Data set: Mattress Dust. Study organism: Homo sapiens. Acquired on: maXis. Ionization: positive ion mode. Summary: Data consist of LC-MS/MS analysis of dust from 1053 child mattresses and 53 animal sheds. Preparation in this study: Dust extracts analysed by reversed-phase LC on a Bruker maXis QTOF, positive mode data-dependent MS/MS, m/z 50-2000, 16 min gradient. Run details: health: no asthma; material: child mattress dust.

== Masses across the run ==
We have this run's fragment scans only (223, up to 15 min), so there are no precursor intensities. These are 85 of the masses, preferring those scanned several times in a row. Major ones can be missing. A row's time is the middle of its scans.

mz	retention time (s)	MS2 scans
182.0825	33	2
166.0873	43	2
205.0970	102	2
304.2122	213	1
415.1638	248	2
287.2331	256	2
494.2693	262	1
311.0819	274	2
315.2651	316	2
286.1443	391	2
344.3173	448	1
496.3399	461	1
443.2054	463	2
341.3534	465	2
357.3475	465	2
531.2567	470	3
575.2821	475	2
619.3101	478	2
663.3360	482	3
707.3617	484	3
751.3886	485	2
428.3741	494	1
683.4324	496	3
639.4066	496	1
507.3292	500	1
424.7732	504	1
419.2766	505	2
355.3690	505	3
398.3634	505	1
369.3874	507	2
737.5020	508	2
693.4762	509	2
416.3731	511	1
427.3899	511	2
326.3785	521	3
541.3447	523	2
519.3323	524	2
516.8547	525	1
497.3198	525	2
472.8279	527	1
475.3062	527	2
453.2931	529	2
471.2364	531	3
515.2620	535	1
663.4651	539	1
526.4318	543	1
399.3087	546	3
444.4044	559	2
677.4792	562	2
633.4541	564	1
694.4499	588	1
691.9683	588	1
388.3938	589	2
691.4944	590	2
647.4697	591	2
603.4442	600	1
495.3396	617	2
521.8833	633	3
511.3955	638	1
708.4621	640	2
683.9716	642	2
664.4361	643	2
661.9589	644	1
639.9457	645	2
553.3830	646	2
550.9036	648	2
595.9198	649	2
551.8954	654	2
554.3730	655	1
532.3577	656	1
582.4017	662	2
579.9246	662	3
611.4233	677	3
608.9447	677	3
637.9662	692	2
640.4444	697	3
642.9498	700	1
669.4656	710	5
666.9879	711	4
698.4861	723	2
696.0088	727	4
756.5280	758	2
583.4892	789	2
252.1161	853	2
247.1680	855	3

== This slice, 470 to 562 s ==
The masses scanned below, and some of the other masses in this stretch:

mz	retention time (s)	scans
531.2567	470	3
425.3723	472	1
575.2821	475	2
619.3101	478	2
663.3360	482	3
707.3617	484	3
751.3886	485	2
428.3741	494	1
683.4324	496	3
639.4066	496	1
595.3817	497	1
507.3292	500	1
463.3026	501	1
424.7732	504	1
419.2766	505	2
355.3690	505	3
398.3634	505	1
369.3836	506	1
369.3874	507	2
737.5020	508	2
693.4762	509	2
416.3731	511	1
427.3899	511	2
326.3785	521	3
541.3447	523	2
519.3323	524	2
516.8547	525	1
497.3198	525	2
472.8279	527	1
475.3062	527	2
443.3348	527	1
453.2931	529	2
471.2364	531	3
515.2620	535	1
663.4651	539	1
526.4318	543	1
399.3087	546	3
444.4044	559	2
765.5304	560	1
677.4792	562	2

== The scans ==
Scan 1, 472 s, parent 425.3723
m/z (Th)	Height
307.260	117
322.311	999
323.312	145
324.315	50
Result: [M+H]+ of C25H48N2O3; probably CCCCCCCCC=CCCCCCCCC(=O)NCCC[N+](C)(C)CC(=O)O or a near isomer. Estimated probability 0.70.
Fragment ions:
307.260 = C20H35O2+
322.311 = C21H40NO+

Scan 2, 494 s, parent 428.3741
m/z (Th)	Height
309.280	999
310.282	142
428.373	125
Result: Tentatively CCCCCCCCC=CCCCCCCCC(=O)OCC[N+](C)(CCO)CCO or a related isomer (C25H50NO4, [M]+). Estimated probability 0.59.
Fragment ions:
309.280 = C20H37O2+
428.373 = C25H50NO4+ precursor

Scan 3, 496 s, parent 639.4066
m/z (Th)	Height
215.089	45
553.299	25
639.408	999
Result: Best ion formula, uncertain: C35H59O10+. A better scan would help confirm this. Estimated probability 0.84.
Fragment ions:
215.089 = C10H15O5+
553.299 = C29H45O10+ (loss of C6H14)
639.408 = C35H59O10+ precursor
Possible structures for C35H58O10 [M+H]+ (probability):
CCCCCCC1C(=O)OC(C)C(O)C=CC=CC=CC=CC=C(C)C(O)CC(O)CC(O)CC(O)CC(O)CC(O)CC1O 12%
not listed 88%

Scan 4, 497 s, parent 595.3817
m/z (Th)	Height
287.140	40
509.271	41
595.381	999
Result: Best ion formula, uncertain: C33H55O9+. A better scan would help confirm this. Estimated probability 0.85.
Fragment ions:
287.140 = C21H19O+
509.271 = C27H41O9+ (loss of C6H14)
595.381 = C33H55O9+ precursor

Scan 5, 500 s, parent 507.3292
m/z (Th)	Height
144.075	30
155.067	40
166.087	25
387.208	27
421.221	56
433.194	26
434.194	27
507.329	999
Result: Best ion formula, uncertain: C29H47O7+. A better scan would help confirm this.

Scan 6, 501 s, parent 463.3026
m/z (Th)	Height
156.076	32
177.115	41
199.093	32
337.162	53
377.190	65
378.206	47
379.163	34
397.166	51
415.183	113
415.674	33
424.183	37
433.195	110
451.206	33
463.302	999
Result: Best ion formula, uncertain: C25H44NaO6+. This ion alone may not settle the call.

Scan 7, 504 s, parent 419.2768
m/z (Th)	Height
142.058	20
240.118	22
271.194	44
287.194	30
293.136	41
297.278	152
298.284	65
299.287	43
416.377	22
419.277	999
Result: Best ion formula, uncertain: C23H40NaO5+. This ion alone may not settle the call. Estimated probability 0.64.
Fragment ions:
293.136 = C14H22NaO5+
297.278 = C19H37O2+
419.277 = C23H40NaO5+ precursor

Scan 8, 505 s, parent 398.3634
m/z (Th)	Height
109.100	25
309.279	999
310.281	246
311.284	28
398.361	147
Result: Tentatively CCCCCCCCC=CCCCCCCCC(=O)OCC[N+](C)(C)CCO or a related isomer (C24H48NO3, [M]+). Estimated probability 0.58. Class: Fatty Acyls.
Fragment ions:
309.279 = C20H37O2+ (loss of C4H11NO)
398.361 = C24H48NO3+ precursor

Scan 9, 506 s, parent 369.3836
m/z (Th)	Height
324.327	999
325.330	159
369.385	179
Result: [M+H]+ of C23H48N2O; probably Stearamidopropyl dimethylamine, CCCCCCCCCCCCCCCCCC(=O)NCCCN(C)C or a near isomer. Estimated probability 0.80. Class: Fatty Acyls.
Fragment ions:
324.327 = C21H42NO+ (loss of C2H7N)
369.385 = C23H49N2O+ precursor

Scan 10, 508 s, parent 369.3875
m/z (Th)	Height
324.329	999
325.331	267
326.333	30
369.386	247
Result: [M+H]+ of C23H48N2O; probably Stearamidopropyl dimethylamine, CCCCCCCCCCCCCCCCCC(=O)NCCCN(C)C or a near isomer. Estimated probability 0.80. Class: Fatty Acyls.
Fragment ions:
324.329 = C21H42NO+ (loss of C2H7N)
369.386 = C23H49N2O+ precursor

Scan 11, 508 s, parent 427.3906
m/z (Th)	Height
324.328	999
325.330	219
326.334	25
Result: Tentatively carboxymethyl-dimethyl-[3-(octadecanoylamino)propyl]azanium, CCCCCCCCCCCCCCCCCC(=O)NCCC[N+](C)(C)CC(=O)[O-] or a related isomer (C25H50N2O3, [M+H]+). Estimated probability 0.69.
Fragment ions:
324.328 = C21H42NO+

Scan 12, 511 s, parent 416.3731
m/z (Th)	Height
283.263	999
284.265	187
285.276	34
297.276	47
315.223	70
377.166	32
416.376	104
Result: Best ion formula, uncertain: C24H50NO4+. Estimated probability 0.71.
Fragment ions:
283.263 = C18H35O2+
297.276 = C19H37O2+
416.376 = C24H50NO4+ precursor

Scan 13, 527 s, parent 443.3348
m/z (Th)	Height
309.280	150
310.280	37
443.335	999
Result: C23H48NaO6+; most likely C23H48O6 as [M+Na]+. No structure assigned. Estimated probability 0.77. Class: Organooxygen compounds. This ion alone may not settle the call.
Fragment ions:
309.280 = C20H37O2+
443.335 = C23H48NaO6+ precursor

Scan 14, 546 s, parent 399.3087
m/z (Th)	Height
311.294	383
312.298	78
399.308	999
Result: Tentatively 2-[2-[2-(2-tridecan-7-yloxyethoxy)ethoxy]ethoxy]ethanol, CCCCCCC(CCCCCC)OCCOCCOCCOCCO or a related isomer (C21H44O5, [M+Na]+). Estimated probability 0.51. Class: Organooxygen compounds. This ion alone may not settle the call.
Fragment ions:
311.294 = C20H39O2+
399.308 = C21H44NaO5+ precursor

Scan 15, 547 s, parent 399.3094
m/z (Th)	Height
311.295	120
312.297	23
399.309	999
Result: Tentatively 2-[2-[2-(2-tridecan-7-yloxyethoxy)ethoxy]ethoxy]ethanol, CCCCCCC(CCCCCC)OCCOCCOCCOCCO or a related isomer (C21H44O5, [M+Na]+). Estimated probability 0.51. Class: Organooxygen compounds. This ion alone may not settle the call.
Fragment ions:
311.295 = C20H39O2+
399.309 = C21H44NaO5+ precursor

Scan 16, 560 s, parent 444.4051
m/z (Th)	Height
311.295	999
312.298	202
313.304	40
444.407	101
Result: Best ion formula, uncertain: C26H54NO4+. Estimated probability 0.68.
Fragment ions:
311.295 = C20H39O2+
444.407 = C26H54NO4+ precursor
Possible structures for C26H54NO4 [M]+ (probability):
CCCCCCCCCCCCCCCCCC(=O)OCC[N+](C)(C)CCOCCO (in silico) 11%
not listed 89%

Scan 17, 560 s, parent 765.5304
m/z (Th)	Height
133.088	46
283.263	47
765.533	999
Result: Best ion formula, uncertain: C38H78NaO13+. This ion alone may not settle the call. Estimated probability 0.70.
Fragment ions:
283.263 = C18H35O2+
765.533 = C38H78NaO13+ precursor

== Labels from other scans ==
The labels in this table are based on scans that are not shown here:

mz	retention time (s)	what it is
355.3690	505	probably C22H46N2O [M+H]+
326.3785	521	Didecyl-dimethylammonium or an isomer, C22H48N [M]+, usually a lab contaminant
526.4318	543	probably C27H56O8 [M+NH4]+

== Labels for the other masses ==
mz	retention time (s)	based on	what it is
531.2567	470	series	probably a PEG-type polymer or detergent, one of a series with steps of C2H4O
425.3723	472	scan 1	likely CCCCCCCCC=CCCCCCCCC(=O)NCCC[N+](C)(C)CC(=O)O or an isomer, C25H48N2O3 [M+H]+, usually a lab contaminant
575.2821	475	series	probably a PEG-type polymer or detergent, one of a series with steps of C2H4O
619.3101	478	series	probably a PEG-type polymer or detergent, one of a series with steps of C2H4O
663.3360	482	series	probably a PEG-type polymer or detergent, one of a series with steps of C2H4O
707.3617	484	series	probably a PEG-type polymer or detergent, one of a series with steps of C2H4O
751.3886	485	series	probably a PEG-type polymer or detergent, one of a series with steps of C2H4O
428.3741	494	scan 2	tentatively CCCCCCCCC=CCCCCCCCC(=O)OCC[N+](C)(CCO)CCO or an isomer, C25H50NO4 [M]+, usually a lab contaminant
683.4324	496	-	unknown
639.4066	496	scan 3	tentatively C35H59O10+
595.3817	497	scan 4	tentatively C33H55O9+
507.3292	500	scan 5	tentatively C29H47O7+
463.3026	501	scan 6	tentatively C25H44NaO6+
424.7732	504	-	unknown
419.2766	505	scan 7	tentatively C23H40NaO5+
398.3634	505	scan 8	tentatively CCCCCCCCC=CCCCCCCCC(=O)OCC[N+](C)(C)CCO or an isomer, C24H48NO3 [M]+, usually a lab contaminant
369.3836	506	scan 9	likely Stearamidopropyl dimethylamine or an isomer, C23H48N2O [M+H]+, usually a lab contaminant
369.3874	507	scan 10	likely Stearamidopropyl dimethylamine or an isomer, C23H48N2O [M+H]+, usually a lab contaminant
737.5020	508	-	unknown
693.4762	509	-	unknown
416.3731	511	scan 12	tentatively C24H50NO4+
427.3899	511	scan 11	tentatively carboxymethyl-dimethyl-[3-(octadecanoylamino)propyl]azanium or an isomer, C25H50N2O3 [M+H]+, usually a lab contaminant
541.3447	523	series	probably a PEG-type polymer or detergent, one of a series with steps of C2H4O
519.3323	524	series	probably a PEG-type polymer or detergent, one of a series with steps of C2H4O
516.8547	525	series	probably a PEG-type polymer or detergent, one of a series with steps of C2H4O
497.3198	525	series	probably a PEG-type polymer or detergent, one of a series with steps of C2H4O
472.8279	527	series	probably a PEG-type polymer or detergent, one of a series with steps of C2H4O
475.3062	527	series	probably a PEG-type polymer or detergent, one of a series with steps of C2H4O
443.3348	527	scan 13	probably C23H48O6 [M+Na]+
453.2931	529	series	probably a PEG-type polymer or detergent, one of a series with steps of C2H4O
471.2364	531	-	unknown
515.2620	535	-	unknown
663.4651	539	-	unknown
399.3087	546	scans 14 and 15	tentatively 2-[2-[2-(2-tridecan-7-yloxyethoxy)ethoxy]ethoxy]ethanol or an isomer, C21H44O5 [M+Na]+, usually a lab contaminant
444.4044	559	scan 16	tentatively C26H54NO4+
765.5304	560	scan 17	tentatively C38H78NaO13+
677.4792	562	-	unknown